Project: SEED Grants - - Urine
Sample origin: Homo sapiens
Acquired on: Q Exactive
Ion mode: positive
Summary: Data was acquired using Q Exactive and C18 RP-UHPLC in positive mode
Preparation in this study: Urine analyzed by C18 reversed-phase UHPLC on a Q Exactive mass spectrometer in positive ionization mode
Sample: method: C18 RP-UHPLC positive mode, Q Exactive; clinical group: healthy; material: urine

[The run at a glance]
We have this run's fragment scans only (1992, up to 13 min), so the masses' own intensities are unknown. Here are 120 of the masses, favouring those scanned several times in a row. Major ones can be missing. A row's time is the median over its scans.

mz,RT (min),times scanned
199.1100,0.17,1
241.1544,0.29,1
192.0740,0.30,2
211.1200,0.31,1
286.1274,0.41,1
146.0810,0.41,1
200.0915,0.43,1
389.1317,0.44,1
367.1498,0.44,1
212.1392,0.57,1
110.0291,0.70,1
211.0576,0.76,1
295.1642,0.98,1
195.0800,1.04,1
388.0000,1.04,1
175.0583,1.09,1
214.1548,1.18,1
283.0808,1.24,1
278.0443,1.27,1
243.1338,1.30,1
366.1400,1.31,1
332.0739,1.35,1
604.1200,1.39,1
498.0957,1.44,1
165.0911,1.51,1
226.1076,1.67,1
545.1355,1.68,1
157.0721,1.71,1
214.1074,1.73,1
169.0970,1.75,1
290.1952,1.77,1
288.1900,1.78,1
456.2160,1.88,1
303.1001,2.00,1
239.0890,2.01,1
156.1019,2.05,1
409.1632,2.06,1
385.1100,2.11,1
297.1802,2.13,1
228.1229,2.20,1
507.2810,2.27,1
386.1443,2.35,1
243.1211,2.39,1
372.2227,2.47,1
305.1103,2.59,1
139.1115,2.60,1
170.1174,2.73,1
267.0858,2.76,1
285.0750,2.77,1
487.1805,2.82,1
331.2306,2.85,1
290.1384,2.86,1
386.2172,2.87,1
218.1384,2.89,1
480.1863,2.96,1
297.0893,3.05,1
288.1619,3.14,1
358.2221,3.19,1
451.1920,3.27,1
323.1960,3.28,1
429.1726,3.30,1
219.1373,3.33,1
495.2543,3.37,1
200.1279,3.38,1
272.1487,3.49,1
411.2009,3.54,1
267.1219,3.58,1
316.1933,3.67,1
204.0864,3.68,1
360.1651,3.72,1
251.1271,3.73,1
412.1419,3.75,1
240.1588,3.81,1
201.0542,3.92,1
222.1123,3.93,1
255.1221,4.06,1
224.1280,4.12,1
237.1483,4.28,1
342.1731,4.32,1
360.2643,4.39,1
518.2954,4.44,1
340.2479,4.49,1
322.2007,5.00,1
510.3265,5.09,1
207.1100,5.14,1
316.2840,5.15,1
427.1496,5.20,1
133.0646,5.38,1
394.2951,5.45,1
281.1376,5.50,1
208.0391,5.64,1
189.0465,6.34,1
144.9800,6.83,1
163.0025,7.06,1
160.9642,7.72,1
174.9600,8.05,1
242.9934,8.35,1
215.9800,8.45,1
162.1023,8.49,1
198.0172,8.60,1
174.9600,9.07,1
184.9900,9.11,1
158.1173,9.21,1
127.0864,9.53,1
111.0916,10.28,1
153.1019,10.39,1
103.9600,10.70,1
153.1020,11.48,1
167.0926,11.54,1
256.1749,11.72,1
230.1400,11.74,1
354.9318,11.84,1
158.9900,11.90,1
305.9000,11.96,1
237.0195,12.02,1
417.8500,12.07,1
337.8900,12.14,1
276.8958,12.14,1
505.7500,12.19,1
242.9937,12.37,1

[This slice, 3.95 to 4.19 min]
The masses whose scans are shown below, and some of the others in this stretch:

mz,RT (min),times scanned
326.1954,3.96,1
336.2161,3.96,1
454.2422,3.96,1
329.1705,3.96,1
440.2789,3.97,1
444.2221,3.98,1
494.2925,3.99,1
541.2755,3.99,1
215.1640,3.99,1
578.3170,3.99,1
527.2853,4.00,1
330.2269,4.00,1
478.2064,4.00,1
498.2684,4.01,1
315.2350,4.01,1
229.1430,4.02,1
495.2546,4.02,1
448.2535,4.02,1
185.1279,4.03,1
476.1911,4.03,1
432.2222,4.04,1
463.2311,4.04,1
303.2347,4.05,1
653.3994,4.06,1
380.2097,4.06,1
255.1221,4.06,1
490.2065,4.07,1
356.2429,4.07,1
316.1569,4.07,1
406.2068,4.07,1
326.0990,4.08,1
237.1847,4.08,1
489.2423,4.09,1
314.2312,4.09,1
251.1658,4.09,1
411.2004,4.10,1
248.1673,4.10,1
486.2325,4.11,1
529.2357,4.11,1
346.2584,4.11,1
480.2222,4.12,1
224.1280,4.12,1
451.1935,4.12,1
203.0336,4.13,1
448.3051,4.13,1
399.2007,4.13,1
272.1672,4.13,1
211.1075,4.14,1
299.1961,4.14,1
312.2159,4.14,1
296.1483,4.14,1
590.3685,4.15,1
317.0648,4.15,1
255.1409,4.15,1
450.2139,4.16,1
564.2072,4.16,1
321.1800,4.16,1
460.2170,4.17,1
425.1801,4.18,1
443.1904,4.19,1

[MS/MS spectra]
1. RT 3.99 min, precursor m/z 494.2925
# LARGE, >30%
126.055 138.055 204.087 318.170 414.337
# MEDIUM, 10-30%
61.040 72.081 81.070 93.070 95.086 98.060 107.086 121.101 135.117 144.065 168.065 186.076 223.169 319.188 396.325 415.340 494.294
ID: Ion formula probably C27H44NO5S+. A better scan would help confirm this.
Fragment ions:
72.081 = C4H10N+
81.070 = C6H9+
93.070 = C7H9+
95.086 = C7H11+
98.060 = C5H8NO+
107.086 = C8H11+
121.101 = C9H13+
126.055 = C6H8NO2+
135.117 = C10H15+
138.055 = C7H8NO2+
144.065 = C6H10NO3+
168.065 = C8H10NO3+
186.076 = C8H12NO4+
204.087 = C8H14NO5+
223.169 = C14H23O2+
318.170 = C18H24NO4+ (loss of C9H20OS)
396.325 = C27H42NO+ (loss of H2O4S)
414.337 = C27H44NO2+ (loss of SO3)
494.294 = precursor

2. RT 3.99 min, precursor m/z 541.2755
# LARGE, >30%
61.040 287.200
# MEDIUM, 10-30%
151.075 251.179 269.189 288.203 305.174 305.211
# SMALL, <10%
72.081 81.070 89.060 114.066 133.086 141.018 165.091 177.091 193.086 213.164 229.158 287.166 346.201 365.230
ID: By mass alone: 141.018 C6H5O4+, 114.066 C4H8N3O+, 89.060 C4H9O2+, 81.070 C6H9+, 72.081 C4H10N+. Ranked ion formulas (unconfirmed): C26H41N2O10+ 0.30.

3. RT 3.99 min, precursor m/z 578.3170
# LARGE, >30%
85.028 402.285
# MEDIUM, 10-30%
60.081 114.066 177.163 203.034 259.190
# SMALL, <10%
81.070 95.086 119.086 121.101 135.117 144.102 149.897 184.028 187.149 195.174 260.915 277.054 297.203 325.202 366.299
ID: C27H48NO12+; most likely C27H47NO12 as [M+H]+. No structure assigned.
Fragment ions:
60.081 = C3H10N+
85.028 = C4H5O2+
95.086 = C7H11+
177.163 = C13H21+
187.149 = C14H19+
203.034 = C11H7O4+
259.190 = C14H27O4+
402.285 = C21H40NO6+ (loss of C6H8O6)

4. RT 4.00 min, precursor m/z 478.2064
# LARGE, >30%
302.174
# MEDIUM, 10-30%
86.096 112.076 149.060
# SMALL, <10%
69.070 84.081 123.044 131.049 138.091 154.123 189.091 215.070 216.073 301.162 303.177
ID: C24H32NO9+; most likely C24H31NO9 as [M+H]+. No structure assigned.
Fragment ions:
69.070 = C5H9+
86.096 = C5H12N+
112.076 = C6H10NO+
131.049 = C9H7O+
149.060 = C9H9O2+
154.123 = C9H16NO+
189.091 = C12H13O2+
302.174 = C18H24NO3+ (loss of C6H8O6)

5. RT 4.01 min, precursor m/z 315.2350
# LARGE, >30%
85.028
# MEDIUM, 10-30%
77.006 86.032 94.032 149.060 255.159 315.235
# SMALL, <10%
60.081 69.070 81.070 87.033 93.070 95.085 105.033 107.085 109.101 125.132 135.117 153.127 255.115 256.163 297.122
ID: Ion formula probably C17H32NO4+. What was isolated is the M+1 isotope of that ion.

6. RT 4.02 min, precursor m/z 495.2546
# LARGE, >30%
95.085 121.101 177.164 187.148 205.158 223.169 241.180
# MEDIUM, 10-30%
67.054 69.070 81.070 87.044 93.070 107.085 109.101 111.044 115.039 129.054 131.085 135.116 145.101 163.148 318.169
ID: Ranked ion formulas (unconfirmed): C21H39N2O11+ 0.53. If C21H39N2O11+: fragments: 318.169 C18H24NO4+, 241.180 C14H25O3+, 223.169 C14H23O2+, 205.158 C14H21O+, 187.148 C14H19+, 177.164 C13H21+, 163.148 C12H19+, 145.101 C11H13+, 135.116 C10H15+, 131.085 C10H11+, 129.054 C6H9O3+, 121.101 C9H13+, 115.039 C5H7O3+, 111.044 C6H7O2+, 109.101 C8H13+, 107.085 C8H11+, 95.085 C7H11+, 93.070 C7H9+, 87.044 C4H7O2+, 81.070 C6H9+, 69.070 C5H9+, 67.054 C5H7+.

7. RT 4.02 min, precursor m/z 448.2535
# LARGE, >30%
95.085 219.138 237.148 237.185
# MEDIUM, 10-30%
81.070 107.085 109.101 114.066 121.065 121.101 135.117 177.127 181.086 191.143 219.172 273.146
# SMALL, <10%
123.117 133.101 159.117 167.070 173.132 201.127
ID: C21H38NO9+; most likely C21H34O9 as [M+NH4]+. No structure assigned.
Fragment ions:
81.070 = C6H9+
95.085 = C7H11+
107.085 = C8H11+
109.101 = C8H13+
121.065 = C8H9O+
121.101 = C9H13+
123.117 = C9H15+
133.101 = C10H13+
135.117 = C10H15+
159.117 = C12H15+
167.070 = C9H11O3+
173.132 = C13H17+
177.127 = C12H17O+
181.086 = C10H13O3+
191.143 = C13H19O+
201.127 = C14H17O+
219.138 = C14H19O2+
237.148 = C14H21O3+
237.185 = C15H25O2+

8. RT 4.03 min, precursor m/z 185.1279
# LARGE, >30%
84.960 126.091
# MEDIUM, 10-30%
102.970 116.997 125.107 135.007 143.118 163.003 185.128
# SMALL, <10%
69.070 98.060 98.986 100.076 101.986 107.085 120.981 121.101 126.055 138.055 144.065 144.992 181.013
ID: C9H17N2O2+; most likely C9H16N2O2 as [M+H]+. No structure assigned.
Possible structures for C9H16N2O2 [M+H]+ (probability):
N-[3-(2-oxopyrrolidin-1-yl)propyl]acetamide, CC(=O)NCCCN1CCCC1=O (0.46)
not listed (0.54)
Fragment ions:
98.060 = C5H8NO+ (loss of C4H9NO)
100.076 = C5H10NO+ (loss of C4H7NO)
107.085 = C8H11+ (loss of CH6N2O2)
125.107 = C7H13N2+ (loss of C2H4O2)
126.055 = C6H8NO2+ (loss of C3H9N)
126.091 = C7H12NO+ (loss of C2H5NO)
143.118 = C7H15N2O+ (loss of C2H2O)
185.128 = precursor

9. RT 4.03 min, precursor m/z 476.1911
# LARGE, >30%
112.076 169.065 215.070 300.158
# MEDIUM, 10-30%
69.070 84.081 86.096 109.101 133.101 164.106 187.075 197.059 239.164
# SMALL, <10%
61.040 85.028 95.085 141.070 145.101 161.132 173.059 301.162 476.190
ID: C24H30NO9+; most likely C24H29NO9 as [M+H]+. No structure assigned.
Fragment ions:
69.070 = C5H9+
84.081 = C5H10N+
85.028 = C4H5O2+
86.096 = C5H12N+
95.085 = C7H11+
109.101 = C8H13+
112.076 = C6H10NO+
133.101 = C10H13+
141.070 = C11H9+
145.101 = C11H13+
161.132 = C12H17+
164.106 = C10H14NO+
169.065 = C12H9O+
173.059 = C11H9O2+
187.075 = C12H11O2+
197.059 = C13H9O2+
215.070 = C13H11O3+
239.164 = C14H23O3+
300.158 = C18H22NO3+ (loss of C6H8O6)
476.190 = precursor

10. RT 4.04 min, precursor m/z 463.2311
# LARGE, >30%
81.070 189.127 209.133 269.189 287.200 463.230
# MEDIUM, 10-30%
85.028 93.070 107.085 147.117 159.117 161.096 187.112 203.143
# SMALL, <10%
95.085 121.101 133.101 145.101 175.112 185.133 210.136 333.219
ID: C25H35O8+; most likely C25H34O8 as [M+H]+. No structure assigned.
Possible structures for C25H34O8 [M+H]+ (probability):
6-dehydrotestosterone 17-glucosiduronic acid, CC12CCC(=O)C=C1C=CC1C2CCC2(C)C(OC3OC(C(=O)O)C(O)C(O)C3O)CCC12 (0.07)
CC12CCC3C(CC=C4C=C(OC5OC(C(=O)O)C(O)C(O)C5O)CCC43C)C1CCC2=O (0.05)
not listed (0.88)
Fragment ions:
81.070 = C6H9+
85.028 = C4H5O2+
93.070 = C7H9+
95.085 = C7H11+
107.085 = C8H11+
121.101 = C9H13+
133.101 = C10H13+
145.101 = C11H13+
147.117 = C11H15+
159.117 = C12H15+
161.096 = C11H13O+
175.112 = C12H15O+
185.133 = C14H17+
187.112 = C13H15O+
189.127 = C13H17O+
203.143 = C14H19O+
209.133 = C16H17+
269.189 = C19H25O+ (loss of C6H10O7)
287.200 = C19H27O2+ (loss of C6H8O6)
463.230 = precursor

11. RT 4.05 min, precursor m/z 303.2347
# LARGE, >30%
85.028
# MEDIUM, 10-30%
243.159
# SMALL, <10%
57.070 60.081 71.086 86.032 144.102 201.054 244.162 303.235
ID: By mass alone: 85.028 C4H5O2+, 71.086 C5H11+, 60.081 C3H10N+. Ranked ion formulas (unconfirmed): C17H35O2S+ 0.28.

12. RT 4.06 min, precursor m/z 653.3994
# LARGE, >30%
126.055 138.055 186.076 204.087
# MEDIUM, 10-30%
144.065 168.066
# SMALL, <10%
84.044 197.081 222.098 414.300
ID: Tentatively CC(=O)NC1C(OC2CCC3(C)C(C2)CC(O)C2C3CCC3(C)C(C(C)CCC(=O)NCC(=O)O)CCC23)OC(CO)C(O)C1O or a related isomer (C34H56N2O10, [M+H]+). Class: Steroids and steroid derivatives.
Fragment ions:
84.044 = C4H6NO+
126.055 = C6H8NO2+
138.055 = C7H8NO2+
144.065 = C6H10NO3+
168.066 = C8H10NO3+
186.076 = C8H12NO4+
204.087 = C8H14NO5+
222.098 = C8H16NO6+

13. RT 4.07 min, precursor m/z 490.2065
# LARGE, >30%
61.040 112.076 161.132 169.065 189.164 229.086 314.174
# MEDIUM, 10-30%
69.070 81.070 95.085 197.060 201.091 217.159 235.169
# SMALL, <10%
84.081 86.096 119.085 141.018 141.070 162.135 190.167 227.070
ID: C25H32NO9+; most likely C25H31NO9 as [M+H]+. No structure assigned. A better scan would help confirm this.
Possible structures for C25H31NO9 [M+H]+ (probability):
COc1cc(C=CC=CC=CC(=O)N2CCCCC2)ccc1OC1OC(C(=O)O)C(O)C(O)C1O (in silico) (0.12)
not listed (0.88)
Fragment ions:
69.070 = C5H9+
81.070 = C6H9+
84.081 = C5H10N+
86.096 = C5H12N+
95.085 = C7H11+
112.076 = C6H10NO+
119.085 = C9H11+
141.018 = C6H5O4+
141.070 = C11H9+
161.132 = C12H17+
169.065 = C12H9O+
189.164 = C14H21+
197.060 = C13H9O2+
201.091 = C13H13O2+
217.159 = C15H21O+
227.070 = C14H11O3+
229.086 = C14H13O3+
235.169 = C15H23O2+
314.174 = C19H24NO3+ (loss of C6H8O6)

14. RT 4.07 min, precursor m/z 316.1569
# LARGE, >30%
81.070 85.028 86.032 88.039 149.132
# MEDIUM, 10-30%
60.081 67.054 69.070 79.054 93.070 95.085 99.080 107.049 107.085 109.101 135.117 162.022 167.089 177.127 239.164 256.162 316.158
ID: Ion formula probably C15H26NO4S+.
Fragment ions:
60.081 = C3H10N+
67.054 = C5H7+
69.070 = C5H9+
79.054 = C6H7+
81.070 = C6H9+
85.028 = C4H5O2+
88.039 = C3H6NO2+
93.070 = C7H9+
95.085 = C7H11+
99.080 = C6H11O+
107.049 = C7H7O+
107.085 = C8H11+
109.101 = C8H13+
135.117 = C10H15+ (loss of C5H11NO4S)
149.132 = C11H17+ (loss of C4H9NO4S)
162.022 = C5H8NO3S+ (loss of C10H18O)
167.089 = C10H15S+ (loss of C5H11NO4)
177.127 = C12H17O+ (loss of C3H9NO3S)
239.164 = C14H23O3+ (loss of CH3NOS)
316.158 = precursor

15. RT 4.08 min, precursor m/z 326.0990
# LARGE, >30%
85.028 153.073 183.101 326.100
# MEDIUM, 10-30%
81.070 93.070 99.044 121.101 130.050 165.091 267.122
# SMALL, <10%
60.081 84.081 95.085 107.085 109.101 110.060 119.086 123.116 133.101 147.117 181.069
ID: By mass alone: 147.117 C11H15+, 133.101 C10H13+, 130.050 C5H8NO3+, 123.116 C9H15+, 121.101 C9H13+, 119.086 C9H11+, 110.060 C6H8NO+, 109.101 C8H13+, 107.085 C8H11+, 95.085 C7H11+, 93.070 C7H9+, 85.028 C4H5O2+, 84.081 C5H10N+, 81.070 C6H9+, 60.081 C3H10N+.

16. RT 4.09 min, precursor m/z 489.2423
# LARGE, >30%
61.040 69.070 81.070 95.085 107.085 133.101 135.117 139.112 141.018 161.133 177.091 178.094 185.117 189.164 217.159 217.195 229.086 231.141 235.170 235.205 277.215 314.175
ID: By mass alone: 161.133 C12H17+, 141.018 C6H5O4+, 139.112 C9H15O+, 135.117 C10H15+, 133.101 C10H13+, 107.085 C8H11+, 95.085 C7H11+, 81.070 C6H9+, 69.070 C5H9+. Ranked ion formulas (unconfirmed): C22H37N2O10+ 0.13.

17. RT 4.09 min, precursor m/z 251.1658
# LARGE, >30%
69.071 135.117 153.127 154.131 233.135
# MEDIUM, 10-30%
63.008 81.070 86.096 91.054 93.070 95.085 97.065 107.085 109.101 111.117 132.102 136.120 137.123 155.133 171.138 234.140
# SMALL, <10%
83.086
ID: By mass alone: 171.138 C10H19O2+, 153.127 C10H17O+, 135.117 C10H15+, 111.117 C8H15+, 109.101 C8H13+, 107.085 C8H11+, 97.065 C6H9O+, 95.085 C7H11+, 93.070 C7H9+, 91.054 C7H7+, 83.086 C6H11+, 81.070 C6H9+.

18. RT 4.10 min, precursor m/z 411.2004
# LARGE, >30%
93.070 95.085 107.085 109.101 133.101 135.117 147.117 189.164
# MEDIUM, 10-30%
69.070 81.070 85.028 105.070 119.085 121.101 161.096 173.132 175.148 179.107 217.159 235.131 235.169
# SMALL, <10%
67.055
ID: Ion formula probably C21H31O8+.
Fragment ions:
67.055 = C5H7+
69.070 = C5H9+
81.070 = C6H9+
85.028 = C4H5O2+
93.070 = C7H9+
95.085 = C7H11+
105.070 = C8H9+
107.085 = C8H11+
109.101 = C8H13+
119.085 = C9H11+
121.101 = C9H13+
133.101 = C10H13+
135.117 = C10H15+
147.117 = C11H15+
161.096 = C11H13O+
173.132 = C13H17+
175.148 = C13H19+
179.107 = C11H15O2+
189.164 = C14H21+
217.159 = C15H21O+ (loss of C6H10O7)
235.169 = C15H23O2+ (loss of C6H8O6)

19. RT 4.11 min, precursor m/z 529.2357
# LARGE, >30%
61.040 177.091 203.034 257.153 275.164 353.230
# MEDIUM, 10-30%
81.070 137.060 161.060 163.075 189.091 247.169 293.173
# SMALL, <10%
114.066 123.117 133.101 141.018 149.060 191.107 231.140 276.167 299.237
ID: By mass alone: 133.101 C10H13+, 123.117 C9H15+, 114.066 C4H8N3O+, 81.070 C6H9+. Ranked ion formulas (unconfirmed): C28H37N2O6S+ 0.40.

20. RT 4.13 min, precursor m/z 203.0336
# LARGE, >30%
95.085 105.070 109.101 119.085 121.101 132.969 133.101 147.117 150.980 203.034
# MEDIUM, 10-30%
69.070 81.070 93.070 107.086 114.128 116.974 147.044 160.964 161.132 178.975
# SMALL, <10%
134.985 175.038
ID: The ion is C11H7O4+. May be an in-source fragment. Some main peaks are unassigned, so the spectrum may be mixed.

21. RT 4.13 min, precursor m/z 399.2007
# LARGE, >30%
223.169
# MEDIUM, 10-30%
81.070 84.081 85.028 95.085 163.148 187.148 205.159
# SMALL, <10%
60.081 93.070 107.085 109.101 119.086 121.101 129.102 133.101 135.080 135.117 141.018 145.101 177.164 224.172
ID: Losses from the precursor: C6H8O6 to 223.169. By mass alone: 163.148 C12H19+, 145.101 C11H13+, 135.117 C10H15+, 135.080 C9H11O+, 133.101 C10H13+, 129.102 C6H13N2O+, 121.101 C9H13+, 119.086 C9H11+, 109.101 C8H13+, 107.085 C8H11+, 95.085 C7H11+, 93.070 C7H9+, 85.028 C4H5O2+, 84.081 C5H10N+, 81.070 C6H9+, 60.081 C3H10N+.

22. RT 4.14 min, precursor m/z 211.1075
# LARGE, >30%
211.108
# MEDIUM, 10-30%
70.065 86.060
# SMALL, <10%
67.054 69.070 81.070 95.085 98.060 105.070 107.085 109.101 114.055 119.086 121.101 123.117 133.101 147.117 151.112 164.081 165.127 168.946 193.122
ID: Tentatively Cyclic-Pro-hyp, O=C1C2CC(O)CN2C(=O)C2CCCN12 or a related isomer (C10H14N2O3, [M+H]+). Class: Carboxylic acids and derivatives.
Fragment ions:
67.054 = C5H7+ (loss of C5H8N2O3)
69.070 = C5H9+ (loss of C5H6N2O3)
70.065 = C4H8N+ (loss of C6H7NO3)
81.070 = C6H9+ (loss of C4H6N2O3)
86.060 = C4H8NO+ (loss of C6H7NO2)
95.085 = C7H11+ (loss of C3H4N2O3)
98.060 = C5H8NO+ (loss of C5H7NO2)
105.070 = C8H9+ (loss of C2H6N2O3)
107.085 = C8H11+ (loss of C2H4N2O3)
109.101 = C8H13+ (loss of C2H2N2O3)
114.055 = C5H8NO2+ (loss of C5H7NO)
119.086 = C9H11+ (loss of CH4N2O3)
121.101 = C9H13+ (loss of CH2N2O3)
123.117 = C9H15+ (loss of CN2O3)
211.108 = precursor

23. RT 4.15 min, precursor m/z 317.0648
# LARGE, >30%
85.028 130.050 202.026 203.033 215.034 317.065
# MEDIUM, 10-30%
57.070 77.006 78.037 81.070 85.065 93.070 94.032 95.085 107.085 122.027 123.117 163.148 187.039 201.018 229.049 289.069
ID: The ion is C16H13O7+.

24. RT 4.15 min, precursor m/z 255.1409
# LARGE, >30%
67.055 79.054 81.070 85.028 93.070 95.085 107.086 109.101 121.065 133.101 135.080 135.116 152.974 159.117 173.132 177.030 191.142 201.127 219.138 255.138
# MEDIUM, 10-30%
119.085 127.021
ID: Ranked ion formulas (unconfirmed): C14H23O2S+ 0.79. If C14H23O2S+: fragment formulas: 219.138 C14H19O2+, 201.127 C14H17O+, 191.142 C13H19O+, 173.132 C13H17+, 159.117 C12H15+, 135.116 C10H15+, 135.080 C9H11O+, 133.101 C10H13+, 127.021 C6H7OS+, 121.065 C8H9O+, 119.085 C9H11+, 109.101 C8H13+, 107.086 C8H11+, 95.085 C7H11+, 93.070 C7H9+, 85.028 C4H5O2+, 81.070 C6H9+, 79.054 C6H7+, 67.055 C5H7+.

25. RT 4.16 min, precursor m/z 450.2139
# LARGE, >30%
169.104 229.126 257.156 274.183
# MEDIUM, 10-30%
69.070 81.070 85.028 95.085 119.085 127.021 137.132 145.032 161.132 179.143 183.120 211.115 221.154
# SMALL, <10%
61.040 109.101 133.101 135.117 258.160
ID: Losses from the precursor: C6H8O6 to 274.183. By mass alone: 161.132 C12H17+, 137.132 C10H17+, 135.117 C10H15+, 133.101 C10H13+, 119.085 C9H11+, 109.101 C8H13+, 95.085 C7H11+, 85.028 C4H5O2+, 81.070 C6H9+, 69.070 C5H9+. Ranked ion formulas (unconfirmed): C20H36NO8S+ 0.12.

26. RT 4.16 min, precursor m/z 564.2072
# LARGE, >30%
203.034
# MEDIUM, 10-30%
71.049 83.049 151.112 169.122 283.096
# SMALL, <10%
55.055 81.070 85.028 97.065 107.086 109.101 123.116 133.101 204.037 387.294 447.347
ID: C27H34NO12+; most likely C27H30O12 as [M+NH4]+. No structure assigned.
Fragment ions:
55.055 = C4H7+
71.049 = C4H7O+
81.070 = C6H9+
83.049 = C5H7O+
85.028 = C4H5O2+
109.101 = C8H13+
133.101 = C10H13+
151.112 = C10H15O+
169.122 = C10H17O2+
203.034 = C11H7O4+
283.096 = C17H15O4+

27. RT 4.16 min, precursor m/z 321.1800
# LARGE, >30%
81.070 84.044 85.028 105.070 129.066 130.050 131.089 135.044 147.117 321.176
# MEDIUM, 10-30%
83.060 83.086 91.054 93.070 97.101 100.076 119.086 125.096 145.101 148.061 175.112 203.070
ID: Ion formula probably C17H25N2O4+. This spectrum alone may not be enough to confirm it.
Fragment ions:
81.070 = C6H9+
83.060 = C4H7N2+
83.086 = C6H11+
84.044 = C4H6NO+
85.028 = C4H5O2+
91.054 = C7H7+
93.070 = C7H9+
97.101 = C7H13+
100.076 = C5H10NO+
105.070 = C8H9+
119.086 = C9H11+
125.096 = C8H13O+ (loss of C9H12N2O3)
129.066 = C5H9N2O2+ (loss of C12H16O2)
130.050 = C5H8NO3+ (loss of C12H17NO)
135.044 = C8H7O2+ (loss of C9H18N2O2)
145.101 = C11H13+ (loss of C6H12N2O4)
147.117 = C11H15+ (loss of C6H10N2O4)
148.061 = C5H10NO4+ (loss of C12H15N)
175.112 = C12H15O+ (loss of C5H10N2O3)
203.070 = C12H11O3+ (loss of C5H14N2O)

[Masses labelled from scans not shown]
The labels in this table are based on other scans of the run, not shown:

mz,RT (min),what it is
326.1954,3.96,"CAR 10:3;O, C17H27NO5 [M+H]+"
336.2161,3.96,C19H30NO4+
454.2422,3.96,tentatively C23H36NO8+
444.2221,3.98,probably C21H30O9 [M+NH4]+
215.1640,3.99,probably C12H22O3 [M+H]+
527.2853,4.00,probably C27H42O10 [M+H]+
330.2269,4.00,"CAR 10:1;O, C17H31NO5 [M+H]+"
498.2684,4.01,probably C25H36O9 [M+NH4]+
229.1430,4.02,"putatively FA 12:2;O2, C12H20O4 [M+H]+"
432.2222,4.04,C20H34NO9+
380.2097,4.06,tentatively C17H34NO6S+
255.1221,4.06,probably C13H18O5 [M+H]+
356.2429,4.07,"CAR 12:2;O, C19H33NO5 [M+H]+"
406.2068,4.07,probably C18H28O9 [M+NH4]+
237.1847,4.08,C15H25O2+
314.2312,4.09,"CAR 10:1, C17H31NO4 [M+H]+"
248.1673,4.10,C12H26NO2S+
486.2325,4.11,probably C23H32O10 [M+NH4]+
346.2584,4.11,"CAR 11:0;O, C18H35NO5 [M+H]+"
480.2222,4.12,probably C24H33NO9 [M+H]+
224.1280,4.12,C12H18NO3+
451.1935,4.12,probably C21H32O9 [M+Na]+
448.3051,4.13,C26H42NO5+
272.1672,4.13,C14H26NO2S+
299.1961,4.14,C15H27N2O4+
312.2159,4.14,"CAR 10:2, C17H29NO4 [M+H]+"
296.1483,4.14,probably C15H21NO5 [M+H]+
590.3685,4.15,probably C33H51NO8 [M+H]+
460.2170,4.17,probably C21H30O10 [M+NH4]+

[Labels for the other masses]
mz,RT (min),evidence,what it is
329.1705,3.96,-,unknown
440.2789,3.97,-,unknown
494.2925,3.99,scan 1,tentatively C27H44NO5S+
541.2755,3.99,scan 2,unknown
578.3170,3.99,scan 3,probably C27H47NO12 [M+H]+
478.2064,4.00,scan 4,probably C24H31NO9 [M+H]+
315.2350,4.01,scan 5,perhaps an isotope peak of C17H32NO4+
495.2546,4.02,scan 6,unknown
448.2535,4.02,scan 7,probably C21H34O9 [M+NH4]+
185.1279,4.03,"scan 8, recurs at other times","probably C9H16N2O2 [M+H]+ (perhaps background, or a peak's tail)"
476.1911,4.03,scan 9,probably C24H29NO9 [M+H]+
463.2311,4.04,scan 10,probably C25H34O8 [M+H]+
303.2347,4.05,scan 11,unknown
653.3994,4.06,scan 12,"tentatively CC(=O)NC1C(OC2CCC3(C)C(C2)CC(O)C2C3CCC3(C)C(C(C)CCC(=O)NCC(=O)O)CCC23)OC(CO)C(O)C1O or an isomer, C34H56N2O10 [M+H]+"
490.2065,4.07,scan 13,probably C25H31NO9 [M+H]+
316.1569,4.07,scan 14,tentatively C15H26NO4S+
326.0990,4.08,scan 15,unknown
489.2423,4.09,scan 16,unknown
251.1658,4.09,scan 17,unknown
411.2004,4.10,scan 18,tentatively C21H31O8+
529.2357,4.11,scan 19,unknown
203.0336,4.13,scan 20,probably C11H7O4+ (the spectrum may be mixed)
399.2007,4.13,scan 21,unknown
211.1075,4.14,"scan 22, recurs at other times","tentatively Cyclic-Pro-hyp or an isomer, C10H14N2O3 [M+H]+ (perhaps background, or a peak's tail)"
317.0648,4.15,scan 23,probably C16H13O7+
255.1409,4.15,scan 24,unknown
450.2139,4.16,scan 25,unknown
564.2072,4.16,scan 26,probably C27H30O12 [M+NH4]+
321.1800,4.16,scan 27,tentatively C17H25N2O4+
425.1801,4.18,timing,probably [M+H-H2O]+ of the molecule that gives 460.2170 (C21H30O10)
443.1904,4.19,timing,probably [M+H]+ of the molecule that gives 460.2170 (C21H30O10)

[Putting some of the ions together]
- At 4.17 min, 3 masses probably come from one molecule, C21H30O10: 460.2170 [M+NH4]+, 443.1904 [M+H]+ and 425.1801 [M+H-H2O]+.